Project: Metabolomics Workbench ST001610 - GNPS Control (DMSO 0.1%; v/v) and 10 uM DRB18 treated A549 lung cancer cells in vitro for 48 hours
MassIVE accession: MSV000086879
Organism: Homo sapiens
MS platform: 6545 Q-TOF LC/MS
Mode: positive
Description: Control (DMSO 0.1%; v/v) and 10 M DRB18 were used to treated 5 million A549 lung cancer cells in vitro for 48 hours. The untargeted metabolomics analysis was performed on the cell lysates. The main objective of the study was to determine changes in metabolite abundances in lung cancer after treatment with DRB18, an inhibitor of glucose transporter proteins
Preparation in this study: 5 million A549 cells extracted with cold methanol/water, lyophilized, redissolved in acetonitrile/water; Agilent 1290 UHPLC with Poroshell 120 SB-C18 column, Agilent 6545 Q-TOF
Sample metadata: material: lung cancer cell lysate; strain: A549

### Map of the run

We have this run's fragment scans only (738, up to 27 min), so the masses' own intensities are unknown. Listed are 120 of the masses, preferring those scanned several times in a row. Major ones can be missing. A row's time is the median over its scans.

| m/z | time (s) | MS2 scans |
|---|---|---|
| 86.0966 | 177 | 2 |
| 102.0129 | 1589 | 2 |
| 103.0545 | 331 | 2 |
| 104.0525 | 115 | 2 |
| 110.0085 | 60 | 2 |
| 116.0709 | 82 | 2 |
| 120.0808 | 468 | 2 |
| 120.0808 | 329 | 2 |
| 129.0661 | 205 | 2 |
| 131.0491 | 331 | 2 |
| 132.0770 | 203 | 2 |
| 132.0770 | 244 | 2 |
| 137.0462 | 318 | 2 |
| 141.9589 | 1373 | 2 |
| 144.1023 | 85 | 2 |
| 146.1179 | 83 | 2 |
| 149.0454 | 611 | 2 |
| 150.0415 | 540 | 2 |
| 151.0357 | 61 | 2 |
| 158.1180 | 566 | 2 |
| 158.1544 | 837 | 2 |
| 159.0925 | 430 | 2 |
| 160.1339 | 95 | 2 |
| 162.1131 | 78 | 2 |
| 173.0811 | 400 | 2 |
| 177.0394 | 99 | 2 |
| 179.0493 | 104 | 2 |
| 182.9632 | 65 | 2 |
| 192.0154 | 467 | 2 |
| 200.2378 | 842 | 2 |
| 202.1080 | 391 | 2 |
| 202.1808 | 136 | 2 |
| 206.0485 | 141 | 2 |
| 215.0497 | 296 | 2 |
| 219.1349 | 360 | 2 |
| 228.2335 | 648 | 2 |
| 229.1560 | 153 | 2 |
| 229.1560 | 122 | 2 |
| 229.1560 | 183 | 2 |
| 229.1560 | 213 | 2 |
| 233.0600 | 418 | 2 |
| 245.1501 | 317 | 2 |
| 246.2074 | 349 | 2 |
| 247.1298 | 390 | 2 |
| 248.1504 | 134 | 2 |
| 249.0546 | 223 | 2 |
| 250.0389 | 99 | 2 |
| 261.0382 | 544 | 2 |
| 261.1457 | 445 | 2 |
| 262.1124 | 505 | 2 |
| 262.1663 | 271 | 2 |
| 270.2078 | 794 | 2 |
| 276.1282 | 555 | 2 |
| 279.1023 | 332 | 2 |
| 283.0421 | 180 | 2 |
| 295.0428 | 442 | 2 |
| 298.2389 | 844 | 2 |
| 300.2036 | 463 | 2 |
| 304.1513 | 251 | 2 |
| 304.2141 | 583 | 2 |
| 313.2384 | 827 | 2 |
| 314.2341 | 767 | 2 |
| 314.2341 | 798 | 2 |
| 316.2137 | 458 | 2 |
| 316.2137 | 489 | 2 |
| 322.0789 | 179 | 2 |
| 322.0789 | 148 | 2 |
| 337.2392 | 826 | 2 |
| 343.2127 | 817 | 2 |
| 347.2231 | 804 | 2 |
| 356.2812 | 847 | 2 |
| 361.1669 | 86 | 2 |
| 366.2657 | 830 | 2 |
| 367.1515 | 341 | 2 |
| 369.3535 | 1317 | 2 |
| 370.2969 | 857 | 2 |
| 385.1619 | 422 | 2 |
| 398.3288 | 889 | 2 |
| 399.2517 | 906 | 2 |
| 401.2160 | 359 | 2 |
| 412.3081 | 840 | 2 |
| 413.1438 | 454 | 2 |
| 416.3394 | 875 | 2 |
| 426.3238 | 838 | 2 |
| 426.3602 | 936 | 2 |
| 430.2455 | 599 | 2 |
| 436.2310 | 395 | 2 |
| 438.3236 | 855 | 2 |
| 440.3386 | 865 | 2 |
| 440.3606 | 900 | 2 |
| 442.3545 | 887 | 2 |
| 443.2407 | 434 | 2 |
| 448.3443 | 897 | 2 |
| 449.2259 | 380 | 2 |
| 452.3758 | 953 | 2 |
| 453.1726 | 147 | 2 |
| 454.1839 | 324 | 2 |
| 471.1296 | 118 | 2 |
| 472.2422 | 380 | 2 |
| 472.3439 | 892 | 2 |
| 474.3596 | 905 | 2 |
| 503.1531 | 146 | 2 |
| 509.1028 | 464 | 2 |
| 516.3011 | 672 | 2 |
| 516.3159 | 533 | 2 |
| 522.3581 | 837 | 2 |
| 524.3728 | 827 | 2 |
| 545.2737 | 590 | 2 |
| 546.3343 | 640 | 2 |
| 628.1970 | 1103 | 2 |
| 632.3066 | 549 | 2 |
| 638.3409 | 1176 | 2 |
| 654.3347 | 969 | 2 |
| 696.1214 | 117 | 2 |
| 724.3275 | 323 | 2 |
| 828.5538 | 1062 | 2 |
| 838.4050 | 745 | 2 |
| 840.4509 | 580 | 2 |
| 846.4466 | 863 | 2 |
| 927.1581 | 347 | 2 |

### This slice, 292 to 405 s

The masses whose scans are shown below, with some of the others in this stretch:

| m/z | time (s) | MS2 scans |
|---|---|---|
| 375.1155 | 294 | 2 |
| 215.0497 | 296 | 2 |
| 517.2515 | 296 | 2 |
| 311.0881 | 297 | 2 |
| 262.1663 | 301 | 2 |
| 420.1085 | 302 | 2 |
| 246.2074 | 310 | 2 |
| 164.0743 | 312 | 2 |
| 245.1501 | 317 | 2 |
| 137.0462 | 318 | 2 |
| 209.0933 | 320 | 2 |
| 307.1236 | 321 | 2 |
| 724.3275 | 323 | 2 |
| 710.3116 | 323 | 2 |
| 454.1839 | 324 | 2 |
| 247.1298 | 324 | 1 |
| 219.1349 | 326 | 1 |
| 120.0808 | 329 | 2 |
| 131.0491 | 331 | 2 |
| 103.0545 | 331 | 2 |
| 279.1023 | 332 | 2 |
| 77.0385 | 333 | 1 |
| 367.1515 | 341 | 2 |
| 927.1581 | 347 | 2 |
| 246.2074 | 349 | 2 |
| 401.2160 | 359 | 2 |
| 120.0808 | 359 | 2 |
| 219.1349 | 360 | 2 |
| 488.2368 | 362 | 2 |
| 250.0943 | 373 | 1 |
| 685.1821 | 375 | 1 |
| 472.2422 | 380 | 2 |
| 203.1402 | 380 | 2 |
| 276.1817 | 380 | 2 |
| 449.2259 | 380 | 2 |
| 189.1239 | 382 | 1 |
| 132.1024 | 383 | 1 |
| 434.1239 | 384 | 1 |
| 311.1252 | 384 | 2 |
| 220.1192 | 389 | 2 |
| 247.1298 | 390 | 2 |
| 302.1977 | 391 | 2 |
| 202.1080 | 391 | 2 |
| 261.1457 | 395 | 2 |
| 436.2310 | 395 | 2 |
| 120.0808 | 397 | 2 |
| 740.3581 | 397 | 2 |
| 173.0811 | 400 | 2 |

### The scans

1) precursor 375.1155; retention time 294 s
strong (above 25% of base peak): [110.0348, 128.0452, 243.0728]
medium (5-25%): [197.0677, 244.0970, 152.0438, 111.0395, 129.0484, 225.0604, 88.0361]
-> Likely Nc1c(C(=O)NC(CC(=O)O)C(=O)O)ncn1C1OC(CO)C(O)C1O (C13H18N4O9, [M+H]+). Confidence 0.71. Likely class: Purine nucleosides.
Peaks: m/z 243.0728 C8H11N4O5+ (piece *n1cnc(C(=O)NC(CC(=O)O)C(=O)O)c1N); m/z 225.0604 C7H13O8+; m/z 197.0677 C7H9N4O3+; m/z 128.0452 C4H6N3O2+; m/z 110.0348 C4H4N3O+
Candidates for C13H18N4O9 [M+H]+, with the chance of each: Nc1c(C(=O)NC(CC(=O)O)C(=O)O)ncn1C1OC(CO)C(O)C1O 0.71; none of these 0.29

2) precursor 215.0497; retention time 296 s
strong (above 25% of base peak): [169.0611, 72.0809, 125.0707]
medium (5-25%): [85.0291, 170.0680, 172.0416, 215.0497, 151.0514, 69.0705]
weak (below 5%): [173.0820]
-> Best ion formula, uncertain: C8H11N2O3S+. This spectrum alone may not be enough to confirm it. Confidence 0.66.
Peaks: m/z 215.0497 precursor; m/z 169.0611 C7H9N2O3+ loss of CH2S; m/z 125.0707 C6H9N2O+ loss of C2H2O2S; m/z 85.0291 C4H5O2+; m/z 69.0705 C5H9+

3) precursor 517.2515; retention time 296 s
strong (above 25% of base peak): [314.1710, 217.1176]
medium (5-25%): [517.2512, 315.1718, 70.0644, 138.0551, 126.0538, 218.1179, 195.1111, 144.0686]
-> Likely formula C22H36N4O10 ([M+H]+, ion C22H37N4O10+). Confidence 0.97. Likely class: Polypeptides.
Peaks: m/z 517.2512 precursor; m/z 314.1710 C14H24N3O5+; m/z 218.1179 C13H16NO2+; m/z 217.1176 C9H17N2O4+; m/z 138.0551 C7H8NO2+; m/z 70.0644 C4H8N+
Candidates for C22H36N4O10 [M+H]+, with the chance of each: CC(=O)NC1C(OC(C)C(NC(=O)C2CCCN2C(=O)C2CCCN2)C(=O)O)OC(CO)C(O)C1O (in silico) 0.22; none of these 0.78

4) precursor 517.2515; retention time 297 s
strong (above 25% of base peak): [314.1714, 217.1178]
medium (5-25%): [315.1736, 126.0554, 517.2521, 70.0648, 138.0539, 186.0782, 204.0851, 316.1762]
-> Likely formula C22H36N4O10 ([M+H]+, ion C22H37N4O10+). Confidence 0.97.
Peaks: m/z 517.2521 precursor; m/z 314.1714 C14H24N3O5+; m/z 217.1178 C9H17N2O4+; m/z 126.0554 C6H8NO2+; m/z 70.0648 C4H8N+
Candidates for C22H36N4O10 [M+H]+, with the chance of each: CC(=O)NC1C(OC(C)C(NC(=O)C2CCCN2C(=O)C2CCCN2)C(=O)O)OC(CO)C(O)C1O (in silico) 0.22; none of these 0.78

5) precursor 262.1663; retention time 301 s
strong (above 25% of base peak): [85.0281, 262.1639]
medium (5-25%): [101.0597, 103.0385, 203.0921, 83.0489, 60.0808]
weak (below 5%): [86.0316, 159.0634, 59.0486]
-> CAR 5:0;O, C12H23NO5, [M+H]+; acylcarnitine by its class-specific fragments.
Peaks: m/z 262.1639 precursor; m/z 203.0921 C9H15O5+ loss of C3H9N; m/z 103.0385 C4H7O3+; m/z 101.0597 C5H9O2+; m/z 85.0281 C4H5O2+; m/z 83.0489 C5H7O+; m/z 60.0808 C3H10N+

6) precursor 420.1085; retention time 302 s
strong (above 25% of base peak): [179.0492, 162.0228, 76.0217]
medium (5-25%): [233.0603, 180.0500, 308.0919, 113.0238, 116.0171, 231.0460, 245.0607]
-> Likely formula C15H21N3O9S ([M+H]+, ion C15H22N3O9S+). Confidence 0.87. Likely class: Carboxylic acids and derivatives.
Peaks: m/z 308.0919 C10H18N3O6S+; m/z 245.0607 C5H13N2O9+; m/z 233.0603 C4H13N2O9+; m/z 231.0460 C4H11N2O9+; m/z 162.0228 C5H8NO3S+; m/z 116.0171 C4H6NOS+; m/z 113.0238 C5H5O3+; m/z 76.0217 C2H6NS+

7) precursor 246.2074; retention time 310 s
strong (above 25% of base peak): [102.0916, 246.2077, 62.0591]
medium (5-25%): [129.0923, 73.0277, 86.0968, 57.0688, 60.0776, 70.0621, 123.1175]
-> Fragments with one fitting formula: 102.0916 C5H12NO+, 86.0968 C5H12N+, 73.0277 C3H5O2+.

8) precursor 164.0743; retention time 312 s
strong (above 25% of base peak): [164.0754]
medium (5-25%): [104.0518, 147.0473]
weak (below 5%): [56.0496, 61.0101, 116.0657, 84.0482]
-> Methionine methyl ester, C6H13NO2S, [M+H]+, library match (level 2). SMILES COC(=O)C(N)CCSC.
Peaks: m/z 164.0754 precursor; m/z 147.0473 C6H11O2S+ loss of NH3; m/z 104.0518 C4H10NS+ loss of C2H4O2; m/z 61.0101 C2H5S+; m/z 56.0496 C3H6N+

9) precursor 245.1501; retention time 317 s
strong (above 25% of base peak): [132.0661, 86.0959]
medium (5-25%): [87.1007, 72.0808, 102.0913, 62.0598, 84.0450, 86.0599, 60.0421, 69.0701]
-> Likely formula C11H20N2O4 ([M+H]+, ion C11H21N2O4+). Confidence 0.89.
Peaks: m/z 132.0661 C5H10NO3+; m/z 102.0913 C5H12NO+; m/z 86.0959 C5H12N+; m/z 86.0599 C4H8NO+; m/z 84.0450 C4H6NO+; m/z 72.0808 C4H10N+; m/z 69.0701 C5H9+; m/z 62.0598 C2H8NO+
Candidates for C11H20N2O4 [M+H]+, with the chance of each: CC(C)CC(N)C(=O)N1CC(O)CC1C(=O)O 0.36; isoleucyl-hydroxyproline, CCC(C)C(N)C(=O)N1CC(O)CC1C(=O)O 0.22; 4-(2-amino-3-methylpentanoyl)morpholine-3-carboxylic acid, CCC(C)C(N)C(=O)N1CCOCC1C(=O)O 0.08; none of these 0.34

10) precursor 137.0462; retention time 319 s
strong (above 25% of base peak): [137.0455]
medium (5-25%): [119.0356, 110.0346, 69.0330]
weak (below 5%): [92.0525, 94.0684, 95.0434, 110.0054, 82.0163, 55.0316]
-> Likely formula C5H4N4O ([M+H]+, ion C5H5N4O+). Confidence 0.94.
Peaks: m/z 137.0455 precursor; m/z 119.0356 C5H3N4+ loss of H2O; m/z 110.0346 C4H4N3O+ loss of HCN; m/z 82.0163 C3H2N2O+•

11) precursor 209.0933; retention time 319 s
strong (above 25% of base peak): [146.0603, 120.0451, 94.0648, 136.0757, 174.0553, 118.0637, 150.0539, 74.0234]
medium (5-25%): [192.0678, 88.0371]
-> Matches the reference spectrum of Kynurenine. Formula C10H12N2O3, ion [M+H]+, structure Nc1ccccc1C(=O)CC(N)C(=O)O.
Peaks: m/z 174.0553 C10H8NO2+ loss of H2O + NH3; m/z 150.0539 C8H8NO2+ loss of C2H5NO; m/z 146.0603 C9H8NO+ loss of CH5NO2; m/z 136.0757 C8H10NO+ (piece *CC(=O)c1ccccc1N); m/z 120.0451 C7H6NO+ (piece *C(=O)c1ccccc1N); m/z 94.0648 C6H8N+ (piece *c1ccccc1N); m/z 74.0234 C2H4NO2+

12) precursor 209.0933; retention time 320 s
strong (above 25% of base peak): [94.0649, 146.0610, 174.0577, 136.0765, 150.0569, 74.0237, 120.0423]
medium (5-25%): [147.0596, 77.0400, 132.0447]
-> [M+H]+ of Kynurenine (C10H12N2O3); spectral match. Nc1ccccc1C(=O)CC(N)C(=O)O.
Peaks: m/z 136.0765 C8H10NO+ (piece *CC(=O)c1ccccc1N); m/z 132.0447 C8H6NO+ loss of C2H7NO2; m/z 94.0649 C6H8N+ (piece *c1ccccc1N); m/z 74.0237 C2H4NO2+

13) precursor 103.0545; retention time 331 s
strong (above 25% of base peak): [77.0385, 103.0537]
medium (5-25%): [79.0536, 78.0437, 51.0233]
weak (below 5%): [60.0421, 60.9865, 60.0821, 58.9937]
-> Composition C8H7+; not identified further. Confidence 0.91.
Peaks: m/z 103.0537 precursor; m/z 77.0385 C6H5+ loss of C2H2; m/z 51.0233 C4H3+ loss of C4H4

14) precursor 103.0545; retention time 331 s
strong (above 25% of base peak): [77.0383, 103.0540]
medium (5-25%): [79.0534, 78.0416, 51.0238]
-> Composition C8H7+; not identified further. Confidence 0.91.
Peaks: m/z 103.0540 precursor; m/z 77.0383 C6H5+ loss of C2H2; m/z 51.0238 C4H3+ loss of C4H4

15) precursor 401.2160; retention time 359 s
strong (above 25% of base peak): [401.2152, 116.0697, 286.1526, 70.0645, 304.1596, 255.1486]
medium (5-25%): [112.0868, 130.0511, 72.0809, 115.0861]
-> Likely formula C16H28N6O6 ([M+H]+, ion C16H29N6O6+). Confidence 0.94. Likely class: Polypeptides.
Peaks: m/z 401.2152 precursor; m/z 255.1486 C14H17N5+•; m/z 116.0697 C5H10NO2+; m/z 115.0861 C5H11N2O+; m/z 112.0868 C5H10N3+; m/z 72.0809 C4H10N+; m/z 70.0645 C4H8N+

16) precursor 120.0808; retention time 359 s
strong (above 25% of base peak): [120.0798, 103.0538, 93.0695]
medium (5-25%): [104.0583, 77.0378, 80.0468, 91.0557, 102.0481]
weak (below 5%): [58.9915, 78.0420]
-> Composition C8H10N+; not identified further. Confidence 1.00.
Peaks: m/z 120.0798 precursor; m/z 103.0538 C8H7+ loss of NH3; m/z 93.0695 C7H9+ loss of HCN; m/z 77.0378 C6H5+ loss of C2H5N

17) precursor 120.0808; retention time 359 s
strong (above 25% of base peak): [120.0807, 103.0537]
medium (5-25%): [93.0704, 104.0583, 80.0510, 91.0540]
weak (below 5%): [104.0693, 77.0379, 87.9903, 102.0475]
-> Composition C8H10N+; not identified further. Confidence 1.00.
Peaks: m/z 120.0807 precursor; m/z 103.0537 C8H7+ loss of NH3; m/z 93.0704 C7H9+ loss of HCN; m/z 91.0540 C7H7+ loss of CH3N; m/z 77.0379 C6H5+ loss of C2H5N

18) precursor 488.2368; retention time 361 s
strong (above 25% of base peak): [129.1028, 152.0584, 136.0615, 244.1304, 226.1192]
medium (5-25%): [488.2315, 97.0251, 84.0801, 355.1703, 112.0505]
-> Likely formula C20H33N5O9 ([M+H]+, ion C20H34N5O9+). Confidence 0.93.
Peaks: m/z 488.2315 precursor; m/z 355.1703 C13H27N2O9+; m/z 226.1192 C10H16N3O3+; m/z 152.0584 C7H8N2O2+•; m/z 136.0615 C5H6N5+; m/z 129.1028 C6H13N2O+; m/z 112.0505 C4H6N3O+; m/z 84.0801 C5H10N+
Candidates for C20H33N5O9 [M+H]+, with the chance of each: Ac-SDKP, CC(=O)NC(CO)C(=O)NC(CC(=O)O)C(=O)NC(CCCCN)C(=O)N1CCCC1C(=O)O 0.50; NCCCCC(NC(=O)C(CC(=O)O)NC(=O)C(N)CCC(=O)O)C(=O)N1CCCC1C(=O)O (in silico) 0.06; none of these 0.44

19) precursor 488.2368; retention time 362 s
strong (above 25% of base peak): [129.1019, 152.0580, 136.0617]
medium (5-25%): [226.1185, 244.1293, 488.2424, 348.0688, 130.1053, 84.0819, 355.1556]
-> Likely formula C20H33N5O9 ([M+H]+, ion C20H34N5O9+). Confidence 0.94. Likely class: Polypeptides.
Peaks: m/z 244.1293 C10H18N3O4+; m/z 226.1185 C10H16N3O3+; m/z 152.0580 C7H8N2O2+•; m/z 136.0617 C5H6N5+; m/z 129.1019 C6H13N2O+
Candidates for C20H33N5O9 [M+H]+, with the chance of each: Ac-SDKP, CC(=O)NC(CO)C(=O)NC(CC(=O)O)C(=O)NC(CCCCN)C(=O)N1CCCC1C(=O)O 0.50; NCCCCC(NC(=O)C(CC(=O)O)NC(=O)C(N)CCC(=O)O)C(=O)N1CCCC1C(=O)O (in silico) 0.06; none of these 0.44

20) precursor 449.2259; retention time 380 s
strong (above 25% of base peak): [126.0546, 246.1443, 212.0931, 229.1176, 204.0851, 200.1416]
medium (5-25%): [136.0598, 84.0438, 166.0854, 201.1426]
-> Likely formula C18H32N4O9 ([M+H]+, ion C18H33N4O9+). Confidence 0.95.
Peaks: m/z 246.1443 C10H20N3O4+; m/z 229.1176 C10H17N2O4+; m/z 166.0854 C9H12NO2+; m/z 136.0598 C4H10NO4+; m/z 126.0546 C6H8NO2+; m/z 84.0438 C4H6NO+
Candidates for C18H32N4O9 [M+H]+, with the chance of each: CC(=O)NC1C(NC(=O)CC(N)C(=O)NC(CC(C)C)C(=O)O)OC(CO)C(O)C1O (in silico) 0.10; CCC(C)C(NC(=O)C(N)CC(=O)NC1OC(CO)C(O)C(O)C1NC(C)=O)C(=O)O (in silico) 0.03; none of these 0.87

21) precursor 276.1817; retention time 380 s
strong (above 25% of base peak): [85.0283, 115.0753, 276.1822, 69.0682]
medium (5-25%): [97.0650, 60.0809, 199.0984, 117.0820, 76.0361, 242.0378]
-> Lipid: CAR 6:0;O (C13H25NO5, [M+H]+).
Peaks: m/z 276.1822 precursor; m/z 115.0753 C6H11O2+; m/z 97.0650 C6H9O+; m/z 85.0283 C4H5O2+; m/z 60.0809 C3H10N+

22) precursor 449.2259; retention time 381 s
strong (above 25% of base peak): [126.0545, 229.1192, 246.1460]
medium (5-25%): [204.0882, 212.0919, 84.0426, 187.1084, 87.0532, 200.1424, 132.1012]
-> Likely formula C18H32N4O9 ([M+H]+, ion C18H33N4O9+). Confidence 0.96.
Peaks: m/z 229.1192 C10H17N2O4+; m/z 212.0919 C10H14NO4+; m/z 204.0882 C11H12N2O2+•; m/z 200.1424 C14H18N+; m/z 187.1084 C8H15N2O3+; m/z 132.1012 C6H14NO2+; m/z 126.0545 C6H8NO2+
Candidates for C18H32N4O9 [M+H]+, with the chance of each: CC(=O)NC1C(NC(=O)CC(N)C(=O)NC(CC(C)C)C(=O)O)OC(CO)C(O)C1O (in silico) 0.10; CCC(C)C(NC(=O)C(N)CC(=O)NC1OC(CO)C(O)C(O)C1NC(C)=O)C(=O)O (in silico) 0.03; none of these 0.87

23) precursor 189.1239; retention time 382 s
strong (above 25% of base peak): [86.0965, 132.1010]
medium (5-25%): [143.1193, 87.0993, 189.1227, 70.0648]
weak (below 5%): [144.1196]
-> Likely formula C8H16N2O3 ([M+H]+, ion C8H17N2O3+). Confidence 0.96.
Peaks: m/z 189.1227 precursor; m/z 132.1010 C6H14NO2+ loss of C2H3NO; m/z 86.0965 C5H12N+; m/z 70.0648 C4H8N+
Candidates for C8H16N2O3 [M+H]+, with the chance of each: Gly-Ile, CCC(C)C(NC(=O)CN)C(=O)O 0.15; Gly-Leu, CC(C)CC(NC(=O)CN)C(=O)O 0.12; none of these 0.73

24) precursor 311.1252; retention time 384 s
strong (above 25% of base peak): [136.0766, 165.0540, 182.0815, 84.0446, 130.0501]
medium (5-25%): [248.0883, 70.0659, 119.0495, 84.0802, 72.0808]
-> Likely Glutamyltyrosine, NC(CCC(=O)NC(Cc1ccc(O)cc1)C(=O)O)C(=O)O (C14H18N2O6, [M+H]+). Confidence 0.86.
Peaks: m/z 182.0815 C9H12NO3+ (piece *NC(Cc1ccc(O)cc1)C(=O)O); m/z 165.0540 C9H9O3+ (piece *C(Cc1ccc(O)cc1)C(=O)O); m/z 136.0766 C8H10NO+ tyrosine immonium; m/z 130.0501 C5H8NO3+ (piece *C(=O)CCC(N)C(=O)O); m/z 119.0495 C8H7O+; m/z 84.0802 C5H10N+; m/z 84.0446 C4H6NO+; m/z 72.0808 C4H10N+; m/z 70.0659 C4H8N+
Candidates for C14H18N2O6 [M+H]+, with the chance of each: Glutamyltyrosine, NC(CCC(=O)NC(Cc1ccc(O)cc1)C(=O)O)C(=O)O 0.86; none of these 0.14

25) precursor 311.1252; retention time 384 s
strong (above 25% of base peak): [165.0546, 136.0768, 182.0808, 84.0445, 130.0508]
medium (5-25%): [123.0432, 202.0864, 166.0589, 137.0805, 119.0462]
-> C14H18N2O6, seen as [M+H]+. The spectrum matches Glutamyltyrosine, NC(CCC(O)=NC(Cc1ccc(O)cc1)C(=O)O)C(=O)O (MSI level 2).
Peaks: m/z 202.0864 C12H12NO2+; m/z 182.0808 C9H12NO3+; m/z 165.0546 C9H9O3+ (piece *C(Cc1ccc(O)cc1)C(=O)O); m/z 130.0508 C5H8NO3+; m/z 123.0432 C7H7O2+; m/z 84.0445 C4H6NO+

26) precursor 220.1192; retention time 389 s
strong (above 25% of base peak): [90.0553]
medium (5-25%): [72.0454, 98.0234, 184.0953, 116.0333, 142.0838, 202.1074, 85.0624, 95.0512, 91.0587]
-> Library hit: pantothenic acid; C9H17NO5; [M+H]+; CC(C)(CO)C(O)C(=O)NCCC(=O)O.
Peaks: m/z 202.1074 C9H16NO4+ loss of H2O; m/z 116.0333 C4H6NO3+ (piece *C(=O)NCCC(=O)O); m/z 98.0234 C4H4NO2+; m/z 90.0553 C3H8NO2+

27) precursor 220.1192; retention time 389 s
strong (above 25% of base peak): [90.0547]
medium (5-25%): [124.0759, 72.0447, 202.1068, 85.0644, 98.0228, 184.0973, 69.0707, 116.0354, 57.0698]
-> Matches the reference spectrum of pantothenic acid. Formula C9H17NO5, ion [M+H]+, structure CC(C)(CO)C(O)C(=O)NCCC(=O)O.
Peaks: m/z 202.1068 C9H16NO4+ loss of H2O; m/z 184.0973 C9H14NO3+ loss of 2 H2O; m/z 124.0759 C7H10NO+; m/z 98.0228 C4H4NO2+; m/z 90.0547 C3H8NO2+; m/z 85.0644 C5H9O+; m/z 72.0447 C3H6NO+; m/z 69.0707 C5H9+; m/z 57.0698 C4H9+

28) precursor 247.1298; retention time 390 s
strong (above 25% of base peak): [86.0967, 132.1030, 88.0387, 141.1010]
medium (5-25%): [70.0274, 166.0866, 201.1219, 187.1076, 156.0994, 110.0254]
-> Likely formula C10H18N2O5 ([M+H]+, ion C10H19N2O5+). A better scan would help confirm this. Confidence 0.91.
Peaks: m/z 187.1076 C8H15N2O3+ loss of C2H4O2; m/z 166.0866 C9H12NO2+; m/z 88.0387 C3H6NO2+; m/z 86.0967 C5H12N+
Candidates for C10H18N2O5 [M+H]+, with the chance of each: Asp-Ile, CCC(C)C(NC(=O)C(N)CC(=O)O)C(=O)O 0.21; aspartylleucine, CC(C)CC(NC(=O)C(N)CC(=O)O)C(=O)O 0.13; none of these 0.66

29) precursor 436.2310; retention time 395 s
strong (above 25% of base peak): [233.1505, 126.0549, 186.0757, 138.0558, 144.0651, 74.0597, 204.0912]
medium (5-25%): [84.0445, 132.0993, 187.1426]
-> Likely formula C18H33N3O9 ([M+H]+, ion C18H34N3O9+). Confidence 0.96.
Peaks: m/z 233.1505 C10H21N2O4+; m/z 186.0757 C8H12NO4+; m/z 144.0651 C6H10NO3+; m/z 138.0558 C7H8NO2+; m/z 126.0549 C6H8NO2+; m/z 84.0445 C4H6NO+; m/z 74.0597 C3H8NO+
Candidates for C18H33N3O9 [M+H]+, with the chance of each: CC(=O)NC1C(OC(C)C(N)C(=O)NC(CC(C)C)C(=O)O)OC(CO)C(O)C1O (in silico) 0.10; CCC(C)C(NC(=O)C(N)C(C)OC1OC(CO)C(O)C(O)C1NC(C)=O)C(=O)O (in silico) 0.06; none of these 0.84

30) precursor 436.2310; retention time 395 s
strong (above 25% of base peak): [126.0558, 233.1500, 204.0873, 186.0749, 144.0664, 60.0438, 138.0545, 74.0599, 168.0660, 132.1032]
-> Precursor loses C8H13NO5 to 233.1500. Fragments with one fitting formula: 168.0660 C8H10NO3+, 74.0599 C3H8NO+, 60.0438 C2H6NO+.

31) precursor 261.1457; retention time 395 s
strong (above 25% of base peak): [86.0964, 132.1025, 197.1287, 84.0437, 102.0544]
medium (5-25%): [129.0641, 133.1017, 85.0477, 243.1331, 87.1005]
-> Likely formula C11H20N2O5 ([M+H]+, ion C11H21N2O5+). Confidence 0.98. Likely class: Carboxylic acids and derivatives.
Peaks: m/z 243.1331 C11H19N2O4+ loss of H2O; m/z 197.1287 C10H17N2O2+ loss of CH2O2 + H2O; m/z 133.1017 C10H13+; m/z 132.1025 C6H14NO2+; m/z 102.0544 C4H8NO2+; m/z 86.0964 C5H12N+; m/z 84.0437 C4H6NO+
Candidates for C11H20N2O5 [M+H]+, with the chance of each: Glu-Leu, CC(C)CC(NC(=O)C(N)CCC(=O)O)C(=O)O 0.50; glutamylisoleucine, CCC(C)C(NC(=O)C(N)CCC(=O)O)C(=O)O 0.04; none of these 0.46

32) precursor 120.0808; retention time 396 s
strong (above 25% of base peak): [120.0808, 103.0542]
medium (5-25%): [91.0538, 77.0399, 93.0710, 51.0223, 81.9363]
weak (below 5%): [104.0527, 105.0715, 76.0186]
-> Composition C8H10N+; not identified further. Confidence 1.00.
Peaks: m/z 120.0808 precursor; m/z 103.0542 C8H7+ loss of NH3; m/z 91.0538 C7H7+ loss of CH3N; m/z 51.0223 C4H3+ loss of C4H7N

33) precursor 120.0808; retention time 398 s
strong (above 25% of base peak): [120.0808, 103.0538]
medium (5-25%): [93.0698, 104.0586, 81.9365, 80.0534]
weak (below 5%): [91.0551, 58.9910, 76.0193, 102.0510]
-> Composition C8H10N+; not identified further. May be an in-source fragment. Confidence 0.96.
Peaks: m/z 120.0808 precursor; m/z 103.0538 C8H7+ loss of NH3; m/z 93.0698 C7H9+ loss of HCN; m/z 91.0551 C7H7+ loss of CH3N

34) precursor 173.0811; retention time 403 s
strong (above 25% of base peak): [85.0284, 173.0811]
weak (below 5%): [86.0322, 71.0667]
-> Best ion formula, uncertain: C8H13O4+. A better scan would help confirm this. Confidence 0.76.
Peaks: m/z 173.0811 precursor; m/z 85.0284 C4H5O2+ loss of C4H8O2
Candidates for C8H12O4 [M+H]+, with the chance of each: (5-oxooxolan-3-yl) 2-methylpropanoate, CC(C)C(=O)OC1COC(=O)C1 0.08; (2-oxooxolan-3-yl) 2-methylpropanoate, CC(C)C(=O)OC1CCOC1=O 0.04; none of these 0.88

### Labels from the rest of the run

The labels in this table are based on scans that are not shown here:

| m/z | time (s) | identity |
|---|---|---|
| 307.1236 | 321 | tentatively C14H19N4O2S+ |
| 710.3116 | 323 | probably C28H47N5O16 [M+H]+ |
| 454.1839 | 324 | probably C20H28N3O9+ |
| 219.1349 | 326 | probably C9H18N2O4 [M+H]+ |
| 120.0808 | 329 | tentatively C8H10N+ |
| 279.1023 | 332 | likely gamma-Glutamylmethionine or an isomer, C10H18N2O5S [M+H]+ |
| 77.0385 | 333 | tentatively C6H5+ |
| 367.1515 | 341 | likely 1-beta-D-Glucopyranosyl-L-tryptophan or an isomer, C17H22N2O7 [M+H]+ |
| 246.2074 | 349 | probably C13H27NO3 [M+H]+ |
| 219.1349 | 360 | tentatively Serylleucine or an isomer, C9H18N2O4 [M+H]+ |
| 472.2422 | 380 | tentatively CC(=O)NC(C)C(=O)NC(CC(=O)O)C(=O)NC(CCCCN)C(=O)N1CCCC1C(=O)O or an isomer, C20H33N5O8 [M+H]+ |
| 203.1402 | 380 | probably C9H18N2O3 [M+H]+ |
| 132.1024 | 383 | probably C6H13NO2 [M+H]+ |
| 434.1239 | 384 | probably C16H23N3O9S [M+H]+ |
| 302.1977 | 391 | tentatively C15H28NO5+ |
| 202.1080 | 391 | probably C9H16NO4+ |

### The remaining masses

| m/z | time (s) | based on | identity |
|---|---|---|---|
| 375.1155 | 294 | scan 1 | likely Nc1c(C(=O)NC(CC(=O)O)C(=O)O)ncn1C1OC(CO)C(O)C1O, C13H18N4O9 [M+H]+ |
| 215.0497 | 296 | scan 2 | tentatively C8H11N2O3S+ |
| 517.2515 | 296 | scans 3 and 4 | probably C22H36N4O10 [M+H]+ |
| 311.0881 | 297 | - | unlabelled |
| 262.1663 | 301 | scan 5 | CAR 5:0;O, C12H23NO5 [M+H]+ |
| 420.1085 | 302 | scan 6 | probably C15H21N3O9S [M+H]+ |
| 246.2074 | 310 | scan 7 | unlabelled |
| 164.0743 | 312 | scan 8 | putatively Methionine methyl ester, C6H13NO2S [M+H]+ |
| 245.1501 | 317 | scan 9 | probably C11H20N2O4 [M+H]+ |
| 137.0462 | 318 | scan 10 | probably C5H4N4O [M+H]+ |
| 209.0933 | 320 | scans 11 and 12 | putatively Kynurenine, C10H12N2O3 [M+H]+ |
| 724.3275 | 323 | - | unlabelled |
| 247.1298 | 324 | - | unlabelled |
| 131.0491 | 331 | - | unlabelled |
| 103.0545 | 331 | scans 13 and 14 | C8H7+ |
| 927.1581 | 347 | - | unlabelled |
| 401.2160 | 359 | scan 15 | probably C16H28N6O6 [M+H]+ |
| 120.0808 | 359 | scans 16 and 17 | C8H10N+ |
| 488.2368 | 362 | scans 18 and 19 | probably C20H33N5O9 [M+H]+ |
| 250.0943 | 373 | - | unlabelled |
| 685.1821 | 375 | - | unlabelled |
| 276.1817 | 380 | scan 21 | CAR 6:0;O, C13H25NO5 [M+H]+ |
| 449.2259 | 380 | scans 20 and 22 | probably C18H32N4O9 [M+H]+ |
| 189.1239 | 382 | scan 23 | probably C8H16N2O3 [M+H]+ |
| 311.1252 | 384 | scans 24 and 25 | likely Glutamyltyrosine, C14H18N2O6 [M+H]+ |
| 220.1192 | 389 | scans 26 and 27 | putatively pantothenic acid, C9H17NO5 [M+H]+ |
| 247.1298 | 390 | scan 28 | probably C10H18N2O5 [M+H]+ |
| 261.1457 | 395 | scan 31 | probably C11H20N2O5 [M+H]+ |
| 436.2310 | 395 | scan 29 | probably C18H33N3O9 [M+H]+ |
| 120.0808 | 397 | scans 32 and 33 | C8H10N+ |
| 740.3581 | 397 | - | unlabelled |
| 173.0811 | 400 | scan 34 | tentatively C8H13O4+ |